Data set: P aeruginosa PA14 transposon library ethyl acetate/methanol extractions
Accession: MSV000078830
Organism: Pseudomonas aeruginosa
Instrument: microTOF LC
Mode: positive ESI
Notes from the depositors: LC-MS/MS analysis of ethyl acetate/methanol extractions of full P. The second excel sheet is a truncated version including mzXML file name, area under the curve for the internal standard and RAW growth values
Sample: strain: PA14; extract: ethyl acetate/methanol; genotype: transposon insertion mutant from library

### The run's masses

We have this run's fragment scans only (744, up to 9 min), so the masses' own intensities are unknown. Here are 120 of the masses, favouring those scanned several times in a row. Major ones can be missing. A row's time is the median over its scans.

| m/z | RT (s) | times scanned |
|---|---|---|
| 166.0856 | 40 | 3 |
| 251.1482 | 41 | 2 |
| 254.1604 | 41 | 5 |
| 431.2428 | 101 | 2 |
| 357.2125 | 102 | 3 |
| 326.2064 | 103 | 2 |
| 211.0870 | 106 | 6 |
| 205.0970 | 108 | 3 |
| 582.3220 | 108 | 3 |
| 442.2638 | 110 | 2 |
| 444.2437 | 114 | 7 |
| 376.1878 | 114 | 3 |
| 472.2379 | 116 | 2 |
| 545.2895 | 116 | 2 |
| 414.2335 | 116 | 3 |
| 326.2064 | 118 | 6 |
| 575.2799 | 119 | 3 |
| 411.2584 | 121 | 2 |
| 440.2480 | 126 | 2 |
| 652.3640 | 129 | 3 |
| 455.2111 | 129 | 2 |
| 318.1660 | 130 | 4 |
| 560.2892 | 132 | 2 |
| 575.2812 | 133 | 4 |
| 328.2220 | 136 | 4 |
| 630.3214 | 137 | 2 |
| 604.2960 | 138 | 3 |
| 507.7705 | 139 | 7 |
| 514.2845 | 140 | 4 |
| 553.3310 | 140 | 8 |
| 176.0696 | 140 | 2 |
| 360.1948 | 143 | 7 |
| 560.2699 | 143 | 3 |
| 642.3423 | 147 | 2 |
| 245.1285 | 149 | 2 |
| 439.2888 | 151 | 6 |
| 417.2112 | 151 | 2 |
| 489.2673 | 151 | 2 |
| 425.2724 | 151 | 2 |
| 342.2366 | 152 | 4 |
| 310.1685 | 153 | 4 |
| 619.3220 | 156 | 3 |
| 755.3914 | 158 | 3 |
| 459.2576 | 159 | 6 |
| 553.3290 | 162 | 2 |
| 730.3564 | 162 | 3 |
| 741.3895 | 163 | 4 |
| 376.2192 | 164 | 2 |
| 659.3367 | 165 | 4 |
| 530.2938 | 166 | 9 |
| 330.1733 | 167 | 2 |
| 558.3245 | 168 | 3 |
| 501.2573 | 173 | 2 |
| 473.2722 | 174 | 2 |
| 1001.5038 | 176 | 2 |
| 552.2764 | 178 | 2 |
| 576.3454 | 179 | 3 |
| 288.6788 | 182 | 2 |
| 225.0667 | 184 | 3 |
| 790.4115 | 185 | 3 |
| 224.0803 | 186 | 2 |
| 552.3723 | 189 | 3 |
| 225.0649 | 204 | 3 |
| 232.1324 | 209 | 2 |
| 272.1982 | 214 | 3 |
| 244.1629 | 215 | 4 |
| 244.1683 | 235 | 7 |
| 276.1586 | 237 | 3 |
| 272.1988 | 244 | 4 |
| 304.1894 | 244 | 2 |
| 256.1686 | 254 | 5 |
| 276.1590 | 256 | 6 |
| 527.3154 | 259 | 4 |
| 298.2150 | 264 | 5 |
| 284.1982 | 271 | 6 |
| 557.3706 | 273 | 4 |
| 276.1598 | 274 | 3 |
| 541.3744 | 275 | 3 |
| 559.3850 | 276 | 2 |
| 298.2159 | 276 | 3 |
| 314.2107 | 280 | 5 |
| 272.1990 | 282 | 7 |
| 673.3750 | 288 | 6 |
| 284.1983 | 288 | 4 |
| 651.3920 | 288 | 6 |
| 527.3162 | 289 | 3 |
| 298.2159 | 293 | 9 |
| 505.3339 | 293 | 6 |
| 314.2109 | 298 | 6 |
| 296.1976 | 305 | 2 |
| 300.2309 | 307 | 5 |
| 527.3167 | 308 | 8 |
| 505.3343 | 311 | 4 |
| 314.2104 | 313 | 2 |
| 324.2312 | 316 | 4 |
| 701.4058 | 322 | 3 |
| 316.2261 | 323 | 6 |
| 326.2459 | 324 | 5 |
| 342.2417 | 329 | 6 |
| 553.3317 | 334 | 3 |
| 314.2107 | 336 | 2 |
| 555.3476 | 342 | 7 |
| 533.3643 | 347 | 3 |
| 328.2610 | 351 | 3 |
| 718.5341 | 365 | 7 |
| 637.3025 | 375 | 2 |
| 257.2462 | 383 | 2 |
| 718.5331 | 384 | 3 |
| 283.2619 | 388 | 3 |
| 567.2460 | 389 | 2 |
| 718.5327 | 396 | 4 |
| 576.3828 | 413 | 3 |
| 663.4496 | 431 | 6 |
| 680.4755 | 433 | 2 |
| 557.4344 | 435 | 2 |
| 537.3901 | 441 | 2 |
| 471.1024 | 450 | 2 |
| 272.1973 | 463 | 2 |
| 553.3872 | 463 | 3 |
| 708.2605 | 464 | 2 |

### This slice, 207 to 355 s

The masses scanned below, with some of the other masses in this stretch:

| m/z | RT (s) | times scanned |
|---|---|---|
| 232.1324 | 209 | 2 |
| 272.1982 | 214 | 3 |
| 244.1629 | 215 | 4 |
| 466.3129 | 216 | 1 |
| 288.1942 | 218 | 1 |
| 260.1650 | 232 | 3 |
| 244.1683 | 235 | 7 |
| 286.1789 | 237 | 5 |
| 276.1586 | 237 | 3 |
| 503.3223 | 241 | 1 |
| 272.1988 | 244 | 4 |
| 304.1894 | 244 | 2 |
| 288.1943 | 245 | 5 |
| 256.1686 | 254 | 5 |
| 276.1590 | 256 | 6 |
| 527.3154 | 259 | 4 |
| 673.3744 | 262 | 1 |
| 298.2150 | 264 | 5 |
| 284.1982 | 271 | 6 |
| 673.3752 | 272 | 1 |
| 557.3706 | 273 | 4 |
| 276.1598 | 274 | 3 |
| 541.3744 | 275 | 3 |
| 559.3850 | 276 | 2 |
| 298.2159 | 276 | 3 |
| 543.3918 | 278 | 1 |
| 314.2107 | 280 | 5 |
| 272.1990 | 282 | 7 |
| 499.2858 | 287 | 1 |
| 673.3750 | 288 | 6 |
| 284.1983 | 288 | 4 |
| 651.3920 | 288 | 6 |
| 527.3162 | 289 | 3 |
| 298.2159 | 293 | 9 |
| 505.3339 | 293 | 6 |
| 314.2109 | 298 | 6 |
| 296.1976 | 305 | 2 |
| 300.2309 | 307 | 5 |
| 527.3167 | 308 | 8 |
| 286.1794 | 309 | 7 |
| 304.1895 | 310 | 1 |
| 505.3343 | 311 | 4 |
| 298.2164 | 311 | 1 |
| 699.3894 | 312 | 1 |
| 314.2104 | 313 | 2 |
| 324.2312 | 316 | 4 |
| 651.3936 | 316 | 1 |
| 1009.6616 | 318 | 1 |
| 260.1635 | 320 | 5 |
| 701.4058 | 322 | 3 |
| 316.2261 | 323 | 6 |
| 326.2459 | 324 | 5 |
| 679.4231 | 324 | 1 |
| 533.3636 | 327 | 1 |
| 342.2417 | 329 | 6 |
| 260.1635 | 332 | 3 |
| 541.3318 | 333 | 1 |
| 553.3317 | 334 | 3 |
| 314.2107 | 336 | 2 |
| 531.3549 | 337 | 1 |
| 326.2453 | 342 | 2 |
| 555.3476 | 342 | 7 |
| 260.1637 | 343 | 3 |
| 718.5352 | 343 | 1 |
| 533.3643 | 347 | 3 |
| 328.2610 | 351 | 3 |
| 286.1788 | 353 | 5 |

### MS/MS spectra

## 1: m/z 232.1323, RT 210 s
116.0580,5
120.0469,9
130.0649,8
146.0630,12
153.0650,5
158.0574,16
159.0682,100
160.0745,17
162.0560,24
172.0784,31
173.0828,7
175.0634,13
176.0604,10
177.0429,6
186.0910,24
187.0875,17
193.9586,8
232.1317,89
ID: Precursor loses C2H6O to 186.0910. Ion C14H18NO2+, likely [M+H]+ of C14H17NO2; structure open. A better scan would help confirm this.
Structure candidates for C14H17NO2 [M+H]+, most likely first: 36% 1-hydroxy-2-pentylquinolin-4-one, CCCCCc1cc(=O)c2ccccc2n1O | 64% none of these

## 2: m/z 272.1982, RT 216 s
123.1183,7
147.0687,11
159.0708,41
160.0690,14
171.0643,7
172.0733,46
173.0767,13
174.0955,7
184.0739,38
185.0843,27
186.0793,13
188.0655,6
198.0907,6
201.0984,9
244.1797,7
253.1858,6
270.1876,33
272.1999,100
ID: Probably not a sample metabolite as such: magnesium adduct ion, MgC13H27N3Na+. A better scan would help confirm this.

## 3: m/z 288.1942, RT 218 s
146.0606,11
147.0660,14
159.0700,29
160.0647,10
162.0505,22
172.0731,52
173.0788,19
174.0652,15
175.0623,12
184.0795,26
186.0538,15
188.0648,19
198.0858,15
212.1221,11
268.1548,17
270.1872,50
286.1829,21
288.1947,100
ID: Best ion formula, uncertain: C18H26NO2+. Some main peaks are unassigned, so the spectrum may be mixed.

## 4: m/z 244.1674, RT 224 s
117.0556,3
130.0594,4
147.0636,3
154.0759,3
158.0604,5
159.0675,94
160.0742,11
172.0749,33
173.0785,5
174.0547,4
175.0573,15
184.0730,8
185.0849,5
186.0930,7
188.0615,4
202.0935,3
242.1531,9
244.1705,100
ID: Ion C16H22NO+, likely [M+H]+ of C16H21NO; structure open.

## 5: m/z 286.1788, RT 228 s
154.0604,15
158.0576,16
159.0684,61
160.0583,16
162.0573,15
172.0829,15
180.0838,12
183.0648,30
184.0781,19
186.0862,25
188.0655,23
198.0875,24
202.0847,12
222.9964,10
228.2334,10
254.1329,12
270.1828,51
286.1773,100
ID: Best ion formula, uncertain: C18H24NO2+. A better scan would help confirm this.

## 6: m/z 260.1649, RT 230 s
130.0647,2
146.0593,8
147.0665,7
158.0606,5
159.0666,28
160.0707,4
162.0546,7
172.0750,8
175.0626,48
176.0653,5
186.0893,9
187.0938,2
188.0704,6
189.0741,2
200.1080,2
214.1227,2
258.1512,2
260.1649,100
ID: Probably not a sample metabolite as such: calcium adduct ion, CaC15H26N+.

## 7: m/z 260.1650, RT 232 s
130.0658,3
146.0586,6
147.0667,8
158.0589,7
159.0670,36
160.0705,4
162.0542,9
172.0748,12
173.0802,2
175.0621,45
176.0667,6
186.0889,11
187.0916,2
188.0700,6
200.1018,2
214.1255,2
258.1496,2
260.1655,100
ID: Probably not a sample metabolite as such: calcium adduct ion, CaC15H26N+.

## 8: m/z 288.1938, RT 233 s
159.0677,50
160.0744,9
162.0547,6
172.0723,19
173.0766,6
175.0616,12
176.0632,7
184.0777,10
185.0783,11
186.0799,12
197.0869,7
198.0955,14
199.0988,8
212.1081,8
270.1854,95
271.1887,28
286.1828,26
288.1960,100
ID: Best ion formula, uncertain: C18H26NO2+. A better scan would help confirm this.

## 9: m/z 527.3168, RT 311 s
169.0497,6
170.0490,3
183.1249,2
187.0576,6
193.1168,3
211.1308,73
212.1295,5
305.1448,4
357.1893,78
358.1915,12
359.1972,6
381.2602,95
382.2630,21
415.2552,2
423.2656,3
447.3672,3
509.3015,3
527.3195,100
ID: Precursor loses C6H10O4 to 381.2602. Likely Rha-C10-C10, CCCCCCCC(CC(=O)O)OC(=O)CC(CCCCCCC)OC1OC(C)C(O)C(O)C1O or a close isomer (C26H48O9, [M+Na]+).

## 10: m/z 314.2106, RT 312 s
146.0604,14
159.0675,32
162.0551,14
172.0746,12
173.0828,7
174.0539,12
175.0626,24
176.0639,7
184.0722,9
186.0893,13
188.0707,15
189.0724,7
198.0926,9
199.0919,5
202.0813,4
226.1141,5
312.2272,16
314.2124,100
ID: Fragment formulas: 188.0707 C11H10NO2+, 146.0604 C9H8NO+. Ion C20H28NO2+, likely [M+H]+ of C20H27NO2; structure open.
Structure candidates for C20H27NO2 [M+H]+, most likely first: 28% 1-hydroxy-2-[(Z)-undec-4-enyl]quinolin-4-one, CCCCCCC=CCCCc1cc(=O)c2ccccc2n1O | 3% 1-methoxy-3-methyl-2-[(E)-non-2-enyl]quinolin-4-one, CCCCCCC=CCc1c(C)c(=O)c2ccccc2n1OC | 69% none of these

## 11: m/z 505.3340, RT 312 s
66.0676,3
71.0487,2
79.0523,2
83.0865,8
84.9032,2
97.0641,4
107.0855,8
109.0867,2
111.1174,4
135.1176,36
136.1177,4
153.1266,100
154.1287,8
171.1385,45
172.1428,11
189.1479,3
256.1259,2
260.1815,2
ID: Appears at about the same time as scan 9, and the two masses fit one molecule, C26H48O9, as [M+Na]+ there and [M+H]+ here. Likely Rha-C10-C10, CCCCCCCC(CC(=O)O)OC(=O)CC(CCCCCCC)OC1OC(C)C(O)C(O)C1O or a close isomer (C26H48O9, [M+H]+). Likely class: Fatty Acyls.

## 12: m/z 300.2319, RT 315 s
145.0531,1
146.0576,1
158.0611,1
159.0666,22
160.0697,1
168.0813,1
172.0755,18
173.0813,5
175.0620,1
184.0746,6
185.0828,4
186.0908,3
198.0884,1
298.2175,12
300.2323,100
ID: Peaks explained: 186.0908 C12H12NO+, 172.0755 C11H10NO+. Likely 2-Undecyl-4(1H)-quinolinone, CCCCCCCCCCCc1cc(=O)c2ccccc2[nH]1 or a close isomer (C20H29NO, [M+H]+). Likely class: Quinolines and derivatives.

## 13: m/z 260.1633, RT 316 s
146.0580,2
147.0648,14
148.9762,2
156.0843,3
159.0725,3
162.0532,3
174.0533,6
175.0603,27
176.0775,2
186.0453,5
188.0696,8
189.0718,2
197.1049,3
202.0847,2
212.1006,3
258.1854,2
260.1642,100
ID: Best ion formula, uncertain: C16H22NO2+. A better scan would help confirm this.

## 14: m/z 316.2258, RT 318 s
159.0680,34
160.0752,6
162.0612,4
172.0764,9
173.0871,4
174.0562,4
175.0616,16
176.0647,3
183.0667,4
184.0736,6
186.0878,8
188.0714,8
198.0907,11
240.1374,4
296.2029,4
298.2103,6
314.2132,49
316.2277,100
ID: Assigned product ions: 188.0714 C11H10NO2+, 172.0764 C11H10NO+, 160.0752 C10H10NO+. Ion C20H30NO2+, likely [M+H]+ of C20H29NO2; structure open.

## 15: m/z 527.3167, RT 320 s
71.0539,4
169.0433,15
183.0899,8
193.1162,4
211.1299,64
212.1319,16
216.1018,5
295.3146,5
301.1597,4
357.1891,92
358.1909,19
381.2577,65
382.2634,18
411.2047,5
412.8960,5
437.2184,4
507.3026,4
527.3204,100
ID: Precursor loses C6H10O4 to 381.2577. Likely Rha-C10-C10, CCCCCCCC(CC(=O)O)OC(=O)CC(CCCCCCC)OC1OC(C)C(O)C(O)C1O or a close isomer (C26H48O9, [M+Na]+). Likely class: Fatty Acyls.

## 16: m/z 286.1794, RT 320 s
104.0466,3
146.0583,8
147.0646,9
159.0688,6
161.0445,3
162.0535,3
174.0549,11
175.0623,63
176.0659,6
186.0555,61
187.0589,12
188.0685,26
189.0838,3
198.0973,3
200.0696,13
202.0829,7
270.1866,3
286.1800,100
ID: Probably not a sample metabolite as such: calcium adduct ion, CaC15H29NNa+.

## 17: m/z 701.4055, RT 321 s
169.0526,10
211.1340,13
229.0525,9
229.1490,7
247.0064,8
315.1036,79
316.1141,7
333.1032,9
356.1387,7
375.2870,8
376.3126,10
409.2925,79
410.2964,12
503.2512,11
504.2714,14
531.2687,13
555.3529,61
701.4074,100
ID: Tentatively CCCCCCCCCC(CC(=O)O)OC(=O)CC(CCCCCCC)OC1OC(C)C(O)C(O)C1OC1OC(C)C(O)C(O)C1O or a related isomer (C34H62O13, [M+Na]+). Likely class: Fatty Acyls. A better scan would help confirm this.
Structure candidates for C34H62O13 [M+Na]+, most likely first: 34% CCCCCCCCCC(CC(=O)O)OC(=O)CC(CCCCCCC)OC1OC(C)C(O)C(O)C1OC1OC(C)C(O)C(O)C1O | 66% none of these

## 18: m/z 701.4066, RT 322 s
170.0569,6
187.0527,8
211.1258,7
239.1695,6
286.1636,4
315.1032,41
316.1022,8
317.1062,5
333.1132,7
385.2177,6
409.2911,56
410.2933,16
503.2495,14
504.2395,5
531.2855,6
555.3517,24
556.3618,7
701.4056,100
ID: Precursor loses C6H10O4 to 555.3517. Tentatively CCCCCCCCCC(CC(=O)O)OC(=O)CC(CCCCCCC)OC1OC(C)C(O)C(O)C1OC1OC(C)C(O)C(O)C1O or a related isomer (C34H62O13, [M+Na]+).
Structure candidates for C34H62O13 [M+Na]+, most likely first: 38% CCCCCCCCCC(CC(=O)O)OC(=O)CC(CCCCCCC)OC1OC(C)C(O)C(O)C1OC1OC(C)C(O)C(O)C1O | 62% none of these

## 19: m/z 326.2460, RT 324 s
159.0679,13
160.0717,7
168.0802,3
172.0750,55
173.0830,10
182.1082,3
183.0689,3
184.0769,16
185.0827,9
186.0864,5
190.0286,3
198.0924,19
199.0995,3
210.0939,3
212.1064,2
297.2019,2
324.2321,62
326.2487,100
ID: Ion C22H32NO+, likely [M+H]+ of C22H31NO; structure open.

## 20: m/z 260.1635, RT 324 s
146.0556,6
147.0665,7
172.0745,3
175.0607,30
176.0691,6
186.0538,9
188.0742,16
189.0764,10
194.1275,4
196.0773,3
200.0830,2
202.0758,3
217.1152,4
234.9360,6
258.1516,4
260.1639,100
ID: Fragments: 176.0691 C10H10NO2+, 172.0745 C11H10NO+. Ion C16H22NO2+, likely [M+H]+ of C16H21NO2; structure open.
Structure candidates for C16H21NO2 [M+H]+, most likely first: 38% 2-heptyl-3-hydroxy-4(1H)-Quinolone, CCCCCCCc1nc2ccccc2c(O)c1O | 62% none of these

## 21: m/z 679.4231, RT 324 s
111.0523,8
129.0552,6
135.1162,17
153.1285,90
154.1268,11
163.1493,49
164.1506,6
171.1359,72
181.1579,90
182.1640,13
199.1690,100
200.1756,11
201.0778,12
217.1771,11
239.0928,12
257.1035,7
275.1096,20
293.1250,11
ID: Comes out with scan 17, and the two masses fit one molecule, C34H62O13, as [M+Na]+ there and [M+H]+ here. From this scan alone: Tentatively CCCCCCCCCC(CC(=O)OC(CCCCCCC)CC(=O)O)OC1OC(C)C(O)C(O)C1OC1OC(C)C(O)C(O)C1O or a related isomer (C34H62O13, [M+H]+). Likely class: Fatty Acyls.
Structure candidates for C34H62O13 [M+H]+, most likely first: 18% CCCCCCCCCC(CC(=O)OC(CCCCCCC)CC(=O)O)OC1OC(C)C(O)C(O)C1OC1OC(C)C(O)C(O)C1O | 14% CCCCCCCCCC(CC(=O)O)OC(=O)CC(CCCCCCC)OC1OC(C)C(O)C(O)C1OC1OC(C)C(O)C(O)C1O | 68% none of these

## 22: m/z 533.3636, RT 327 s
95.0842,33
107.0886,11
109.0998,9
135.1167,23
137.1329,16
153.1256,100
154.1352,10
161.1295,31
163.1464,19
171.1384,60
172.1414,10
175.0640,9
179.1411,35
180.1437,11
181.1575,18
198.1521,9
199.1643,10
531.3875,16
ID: Best ion formula, uncertain: C28H53O9+.
Structure candidates for C28H52O9 [M+H]+, most likely first: 22% CCCCCCCCCC(CC(=O)O)OC(=O)CC(CCCCCCC)OC1OC(C)C(O)C(O)C1O | 22% CCCCCCCCCC(CC(=O)OC(CCCCCCC)CC(=O)O)OC1OC(C)C(O)C(O)C1O | 56% none of these

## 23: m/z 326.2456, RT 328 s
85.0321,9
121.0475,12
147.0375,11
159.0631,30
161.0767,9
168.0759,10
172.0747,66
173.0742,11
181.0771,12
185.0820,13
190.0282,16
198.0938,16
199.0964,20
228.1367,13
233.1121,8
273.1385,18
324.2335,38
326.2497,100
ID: Best ion formula, uncertain: C22H32NO+. A better scan would help confirm this.

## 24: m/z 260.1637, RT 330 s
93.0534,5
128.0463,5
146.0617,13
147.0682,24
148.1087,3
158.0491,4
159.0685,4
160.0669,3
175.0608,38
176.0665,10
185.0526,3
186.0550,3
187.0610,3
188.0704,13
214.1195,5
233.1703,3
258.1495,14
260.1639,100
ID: Precursor loses C2H6O to 214.1195. Fragment formulas: 188.0704 C11H10NO2+, 146.0617 C9H8NO+. Ion C16H22NO2+, likely [M+H]+ of C16H21NO2; structure open.
Structure candidates for C16H21NO2 [M+H]+, most likely first: 24% 2-heptyl-3-hydroxy-4(1H)-Quinolone, CCCCCCCc1nc2ccccc2c(O)c1O | 76% none of these

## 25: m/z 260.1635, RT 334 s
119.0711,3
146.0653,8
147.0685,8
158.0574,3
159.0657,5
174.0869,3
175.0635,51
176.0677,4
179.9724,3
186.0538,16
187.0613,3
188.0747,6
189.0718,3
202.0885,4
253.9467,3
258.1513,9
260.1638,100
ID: Ion C16H22NO2+, likely [M+H]+ of C16H21NO2; structure open.
Structure candidates for C16H21NO2 [M+H]+, most likely first: 24% 2-heptyl-3-hydroxy-4(1H)-Quinolone, CCCCCCCc1nc2ccccc2c(O)c1O | 76% none of these

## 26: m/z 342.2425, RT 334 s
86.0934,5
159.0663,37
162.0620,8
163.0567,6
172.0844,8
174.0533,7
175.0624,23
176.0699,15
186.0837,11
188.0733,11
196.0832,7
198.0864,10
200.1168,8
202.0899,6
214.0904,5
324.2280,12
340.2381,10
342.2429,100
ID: Precursor loses H2O to 324.2280. Best ion formula, uncertain: C22H32NO2+.

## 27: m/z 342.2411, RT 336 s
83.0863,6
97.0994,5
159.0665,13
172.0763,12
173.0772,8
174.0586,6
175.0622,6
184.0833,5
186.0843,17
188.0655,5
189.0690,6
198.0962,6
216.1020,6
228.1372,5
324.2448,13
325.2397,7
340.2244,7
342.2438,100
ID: Best ion formula, uncertain: C22H32NO2+. A better scan would help confirm this.

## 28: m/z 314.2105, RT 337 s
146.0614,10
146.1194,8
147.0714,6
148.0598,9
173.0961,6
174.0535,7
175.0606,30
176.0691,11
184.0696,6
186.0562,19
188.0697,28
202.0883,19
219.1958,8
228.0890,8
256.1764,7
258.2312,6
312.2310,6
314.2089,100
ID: Best ion formula, uncertain: C20H28NO2+.
Structure candidates for C20H27NO2 [M+H]+, most likely first: 13% 1-hydroxy-2-[(Z)-undec-4-enyl]quinolin-4-one, CCCCCCC=CCCCc1cc(=O)c2ccccc2n1O | 87% none of these

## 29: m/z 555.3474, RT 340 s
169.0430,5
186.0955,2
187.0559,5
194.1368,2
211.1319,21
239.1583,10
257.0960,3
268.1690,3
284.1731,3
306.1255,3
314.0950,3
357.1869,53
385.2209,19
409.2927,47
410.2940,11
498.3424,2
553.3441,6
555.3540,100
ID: Tentatively CCCCCCCCCC(CC(=O)O)OC(=O)CC(CCCCCCC)OC1OC(C)C(O)C(O)C1O or a related isomer (C28H52O9, [M+Na]+).
Structure candidates for C28H52O9 [M+Na]+, most likely first: 40% CCCCCCCCCC(CC(=O)O)OC(=O)CC(CCCCCCC)OC1OC(C)C(O)C(O)C1O | 15% CCCCCCCCCC(CC(=O)OC(CCCCCCC)CC(=O)O)OC1OC(C)C(O)C(O)C1O | 45% none of these

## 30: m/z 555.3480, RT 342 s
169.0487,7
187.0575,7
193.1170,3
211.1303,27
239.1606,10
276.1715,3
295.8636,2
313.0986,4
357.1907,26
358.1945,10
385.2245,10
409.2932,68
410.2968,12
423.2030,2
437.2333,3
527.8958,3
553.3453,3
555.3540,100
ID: Assigned product ions: 385.2245 C20H33O7+, 239.1606 C12H24NaO3+, 211.1303 C10H20NaO3+, 187.0575 C6H12NaO5+. Tentatively CCCCCCCCCC(CC(=O)O)OC(=O)CC(CCCCCCC)OC1OC(C)C(O)C(O)C1O or a related isomer (C28H52O9, [M+Na]+).
Structure candidates for C28H52O9 [M+Na]+, most likely first: 40% CCCCCCCCCC(CC(=O)O)OC(=O)CC(CCCCCCC)OC1OC(C)C(O)C(O)C1O | 15% CCCCCCCCCC(CC(=O)OC(CCCCCCC)CC(=O)O)OC1OC(C)C(O)C(O)C1O | 45% none of these

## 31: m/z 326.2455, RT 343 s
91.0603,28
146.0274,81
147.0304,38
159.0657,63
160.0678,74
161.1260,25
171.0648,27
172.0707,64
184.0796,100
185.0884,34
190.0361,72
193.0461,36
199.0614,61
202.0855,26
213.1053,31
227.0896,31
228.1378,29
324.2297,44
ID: Best ion formula, uncertain: C22H32NO+. A better scan would help confirm this.

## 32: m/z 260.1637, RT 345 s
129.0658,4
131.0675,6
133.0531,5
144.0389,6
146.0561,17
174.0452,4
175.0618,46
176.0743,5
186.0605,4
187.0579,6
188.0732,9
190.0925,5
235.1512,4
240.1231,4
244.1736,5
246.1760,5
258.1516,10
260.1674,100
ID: Ion C16H22NO2+, likely [M+H]+ of C16H21NO2; structure open.

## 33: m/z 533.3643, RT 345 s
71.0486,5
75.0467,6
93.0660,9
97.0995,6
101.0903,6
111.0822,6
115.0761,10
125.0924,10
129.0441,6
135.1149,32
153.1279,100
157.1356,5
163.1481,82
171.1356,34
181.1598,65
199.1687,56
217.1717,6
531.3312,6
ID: Elutes with scan 29, and together they fit one molecule, C28H52O9, as [M+Na]+ there and [M+H]+ here. Going by this scan only: Tentatively CCCCCCCCCC(CC(=O)OC(CCCCCCC)CC(=O)O)OC1OC(C)C(O)C(O)C1O or a related isomer (C28H52O9, [M+H]+).
Structure candidates for C28H52O9 [M+H]+, most likely first: 26% CCCCCCCCCC(CC(=O)OC(CCCCCCC)CC(=O)O)OC1OC(C)C(O)C(O)C1O | 18% CCCCCCCCCC(CC(=O)O)OC(=O)CC(CCCCCCC)OC1OC(C)C(O)C(O)C1O | 56% none of these

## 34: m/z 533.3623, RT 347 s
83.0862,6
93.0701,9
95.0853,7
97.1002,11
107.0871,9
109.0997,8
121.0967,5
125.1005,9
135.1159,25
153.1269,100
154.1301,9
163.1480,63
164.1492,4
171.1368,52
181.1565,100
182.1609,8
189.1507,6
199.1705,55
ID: Appears at about the same time as scan 29, and together they fit one molecule, C28H52O9, as [M+Na]+ there and [M+H]+ here. From this scan alone: Fragments: 199.1705 C12H23O2+, 181.1565 C12H21O+, 171.1368 C10H19O2+, 163.1480 C12H19+, 153.1269 C10H17O+, 135.1159 C10H15+. Tentatively CCCCCCCCCC(CC(=O)OC(CCCCCCC)CC(=O)O)OC1OC(C)C(O)C(O)C1O or a related isomer (C28H52O9, [M+H]+).
Structure candidates for C28H52O9 [M+H]+, most likely first: 26% CCCCCCCCCC(CC(=O)OC(CCCCCCC)CC(=O)O)OC1OC(C)C(O)C(O)C1O | 18% CCCCCCCCCC(CC(=O)O)OC(=O)CC(CCCCCCC)OC1OC(C)C(O)C(O)C1O | 56% none of these

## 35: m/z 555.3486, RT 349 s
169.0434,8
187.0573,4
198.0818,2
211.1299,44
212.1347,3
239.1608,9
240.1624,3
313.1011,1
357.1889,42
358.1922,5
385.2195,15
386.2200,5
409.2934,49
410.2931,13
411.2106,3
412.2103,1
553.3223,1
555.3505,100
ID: Peaks explained: 239.1608 C12H24NaO3+, 211.1299 C10H20NaO3+. Tentatively CCCCCCCCCC(CC(=O)O)OC(=O)CC(CCCCCCC)OC1OC(C)C(O)C(O)C1O or a related isomer (C28H52O9, [M+Na]+).
Structure candidates for C28H52O9 [M+Na]+, most likely first: 40% CCCCCCCCCC(CC(=O)O)OC(=O)CC(CCCCCCC)OC1OC(C)C(O)C(O)C1O | 15% CCCCCCCCCC(CC(=O)OC(CCCCCCC)CC(=O)O)OC1OC(C)C(O)C(O)C1O | 45% none of these

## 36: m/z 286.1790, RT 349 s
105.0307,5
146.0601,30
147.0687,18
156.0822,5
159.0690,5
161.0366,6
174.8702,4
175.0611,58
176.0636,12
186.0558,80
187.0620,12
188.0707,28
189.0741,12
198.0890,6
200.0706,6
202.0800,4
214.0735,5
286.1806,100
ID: Probably not a sample metabolite as such: calcium adduct ion, CaC15H29NNa+.

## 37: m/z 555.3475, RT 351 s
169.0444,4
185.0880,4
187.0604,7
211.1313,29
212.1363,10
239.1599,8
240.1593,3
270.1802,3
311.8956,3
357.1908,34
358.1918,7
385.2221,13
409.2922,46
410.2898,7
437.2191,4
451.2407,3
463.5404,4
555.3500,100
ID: Precursor loses C6H10O4 to 409.2922. Fragment formulas: 239.1599 C12H24NaO3+, 187.0604 C8H11O5+. Tentatively CCCCCCCCCC(CC(=O)O)OC(=O)CC(CCCCCCC)OC1OC(C)C(O)C(O)C1O or a related isomer (C28H52O9, [M+Na]+).
Structure candidates for C28H52O9 [M+Na]+, most likely first: 40% CCCCCCCCCC(CC(=O)O)OC(=O)CC(CCCCCCC)OC1OC(C)C(O)C(O)C1O | 15% CCCCCCCCCC(CC(=O)OC(CCCCCCC)CC(=O)O)OC1OC(C)C(O)C(O)C1O | 45% none of these

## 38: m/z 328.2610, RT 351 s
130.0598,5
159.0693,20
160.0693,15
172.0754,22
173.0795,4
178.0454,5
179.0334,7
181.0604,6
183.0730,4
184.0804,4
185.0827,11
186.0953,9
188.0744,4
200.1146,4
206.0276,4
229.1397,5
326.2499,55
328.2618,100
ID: Best ion formula, uncertain: C22H34NO+. A better scan would help confirm this.

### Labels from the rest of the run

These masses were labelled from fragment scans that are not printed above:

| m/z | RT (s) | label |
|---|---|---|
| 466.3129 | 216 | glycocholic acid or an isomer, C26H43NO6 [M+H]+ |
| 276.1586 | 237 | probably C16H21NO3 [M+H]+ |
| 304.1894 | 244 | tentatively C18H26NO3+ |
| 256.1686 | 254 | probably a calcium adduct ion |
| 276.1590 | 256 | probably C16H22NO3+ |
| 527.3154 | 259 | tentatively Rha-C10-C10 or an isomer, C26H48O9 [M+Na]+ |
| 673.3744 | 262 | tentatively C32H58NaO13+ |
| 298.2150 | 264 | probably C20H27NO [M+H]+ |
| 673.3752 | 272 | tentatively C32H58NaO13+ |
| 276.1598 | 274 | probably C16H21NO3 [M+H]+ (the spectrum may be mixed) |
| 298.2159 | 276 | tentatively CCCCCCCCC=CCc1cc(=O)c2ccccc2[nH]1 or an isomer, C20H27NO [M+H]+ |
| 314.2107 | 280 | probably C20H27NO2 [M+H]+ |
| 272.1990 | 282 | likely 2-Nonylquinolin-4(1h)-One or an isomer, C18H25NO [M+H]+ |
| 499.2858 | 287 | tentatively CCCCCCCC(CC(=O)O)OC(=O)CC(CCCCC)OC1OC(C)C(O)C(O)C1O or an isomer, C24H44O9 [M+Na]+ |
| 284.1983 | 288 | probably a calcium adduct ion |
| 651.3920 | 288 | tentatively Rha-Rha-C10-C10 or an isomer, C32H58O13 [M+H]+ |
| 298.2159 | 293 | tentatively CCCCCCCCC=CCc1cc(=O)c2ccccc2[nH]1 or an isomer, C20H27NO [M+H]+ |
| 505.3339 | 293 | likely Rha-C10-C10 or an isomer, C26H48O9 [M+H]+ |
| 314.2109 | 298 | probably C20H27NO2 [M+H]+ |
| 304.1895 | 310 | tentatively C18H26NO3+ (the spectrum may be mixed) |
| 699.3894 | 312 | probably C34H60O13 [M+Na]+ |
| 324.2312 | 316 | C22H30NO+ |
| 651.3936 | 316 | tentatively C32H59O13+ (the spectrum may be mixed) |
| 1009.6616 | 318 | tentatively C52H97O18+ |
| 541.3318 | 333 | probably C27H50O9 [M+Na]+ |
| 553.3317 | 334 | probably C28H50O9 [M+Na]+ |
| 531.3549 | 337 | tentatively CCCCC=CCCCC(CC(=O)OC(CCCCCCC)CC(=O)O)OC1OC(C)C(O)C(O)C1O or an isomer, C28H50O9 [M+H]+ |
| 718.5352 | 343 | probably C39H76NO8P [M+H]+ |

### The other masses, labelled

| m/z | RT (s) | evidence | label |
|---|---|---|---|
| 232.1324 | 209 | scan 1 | probably C14H17NO2 [M+H]+ |
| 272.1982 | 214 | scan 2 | probably a magnesium adduct ion |
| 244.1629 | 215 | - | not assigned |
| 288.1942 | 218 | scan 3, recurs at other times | tentatively C18H26NO2+ (the spectrum may be mixed) (perhaps background, or a peak's tail) |
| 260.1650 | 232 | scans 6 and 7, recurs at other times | probably a calcium adduct ion (perhaps background, or a peak's tail) |
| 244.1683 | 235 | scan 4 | probably C16H21NO [M+H]+ |
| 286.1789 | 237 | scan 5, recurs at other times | tentatively C18H24NO2+ (perhaps background, or a peak's tail) |
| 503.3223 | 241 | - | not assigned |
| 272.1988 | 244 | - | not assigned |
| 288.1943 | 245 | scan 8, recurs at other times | tentatively C18H26NO2+ (perhaps background, or a peak's tail) |
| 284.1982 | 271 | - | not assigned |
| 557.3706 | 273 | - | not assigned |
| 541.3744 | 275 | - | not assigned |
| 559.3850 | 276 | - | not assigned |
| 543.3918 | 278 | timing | probably [2M+H]+ of the molecule that gives 272.1990 (likely 2-Nonylquinolin-4(1h)-One or an isomer) |
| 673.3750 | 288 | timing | probably [M+Na]+ of the molecule that gives 651.3920 (tentatively Rha-Rha-C10-C10 or an isomer) |
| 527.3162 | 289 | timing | probably [M+Na]+ of the molecule that gives 505.3339 (likely Rha-C10-C10 or an isomer) |
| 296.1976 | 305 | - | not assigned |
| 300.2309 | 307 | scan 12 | likely 2-Undecyl-4(1H)-quinolinone or an isomer, C20H29NO [M+H]+ |
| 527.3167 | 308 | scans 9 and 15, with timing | probably [M+Na]+ of the molecule that gives 505.3343 (likely Rha-C10-C10 or an isomer) |
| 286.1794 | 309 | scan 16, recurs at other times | probably a calcium adduct ion (perhaps background, or a peak's tail) |
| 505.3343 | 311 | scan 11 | likely Rha-C10-C10 or an isomer, C26H48O9 [M+H]+ |
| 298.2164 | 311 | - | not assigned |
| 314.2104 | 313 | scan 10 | probably C20H27NO2 [M+H]+ |
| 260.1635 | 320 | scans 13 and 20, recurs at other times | probably C16H21NO2 [M+H]+ (perhaps background, or a peak's tail) |
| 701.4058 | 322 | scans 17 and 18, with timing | tentatively CCCCCCCCCC(CC(=O)O)OC(=O)CC(CCCCCCC)OC1OC(C)C(O)C(O)C1OC1OC(C)C(O)C(O)C1O or an isomer, C34H62O13 [M+Na]+, though it may just be [M+Na]+ of the molecule that gives 679.4231 (C34H62O13) |
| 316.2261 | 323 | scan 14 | probably C20H29NO2 [M+H]+ |
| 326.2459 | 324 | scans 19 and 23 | probably C22H31NO [M+H]+ |
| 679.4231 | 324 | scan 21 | tentatively CCCCCCCCCC(CC(=O)OC(CCCCCCC)CC(=O)O)OC1OC(C)C(O)C(O)C1OC1OC(C)C(O)C(O)C1O or an isomer, C34H62O13 [M+H]+ |
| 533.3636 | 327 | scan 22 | tentatively C28H53O9+ |
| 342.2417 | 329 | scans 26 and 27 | tentatively C22H32NO2+ |
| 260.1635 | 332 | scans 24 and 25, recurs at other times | probably C16H21NO2 [M+H]+ (perhaps background, or a peak's tail) |
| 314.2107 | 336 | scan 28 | tentatively C20H28NO2+ |
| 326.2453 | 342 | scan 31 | tentatively C22H32NO+ |
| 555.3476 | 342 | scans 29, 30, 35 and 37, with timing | tentatively CCCCCCCCCC(CC(=O)O)OC(=O)CC(CCCCCCC)OC1OC(C)C(O)C(O)C1O or an isomer, C28H52O9 [M+Na]+, though it may just be [M+Na]+ of the molecule that gives 533.3643 (C28H52O9) |
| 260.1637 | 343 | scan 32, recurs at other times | probably C16H21NO2 [M+H]+ (perhaps background, or a peak's tail) |
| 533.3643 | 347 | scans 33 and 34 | tentatively CCCCCCCCCC(CC(=O)OC(CCCCCCC)CC(=O)O)OC1OC(C)C(O)C(O)C1O or an isomer, C28H52O9 [M+H]+ |
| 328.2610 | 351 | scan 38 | tentatively C22H34NO+ |
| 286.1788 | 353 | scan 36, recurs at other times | probably a calcium adduct ion (perhaps background, or a peak's tail) |

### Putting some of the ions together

- At 282 s, 2 masses probably come from one molecule, likely 2-Nonylquinolin-4(1h)-One or an isomer (C18H25NO): 272.1990 [M+H]+ and 543.3918 [2M+H]+.
- At 288 s, 2 masses probably come from one molecule, tentatively Rha-Rha-C10-C10 or an isomer (C32H58O13): 651.3920 [M+H]+ and 673.3750 [M+Na]+.
- At 293 s, 2 masses probably come from one molecule, likely Rha-C10-C10 or an isomer (C26H48O9): 505.3339 [M+H]+ and 527.3162 [M+Na]+.
- At 311 s, 2 masses probably come from one molecule, likely Rha-C10-C10 or an isomer (C26H48O9): 505.3343 [M+H]+ and 527.3167 [M+Na]+.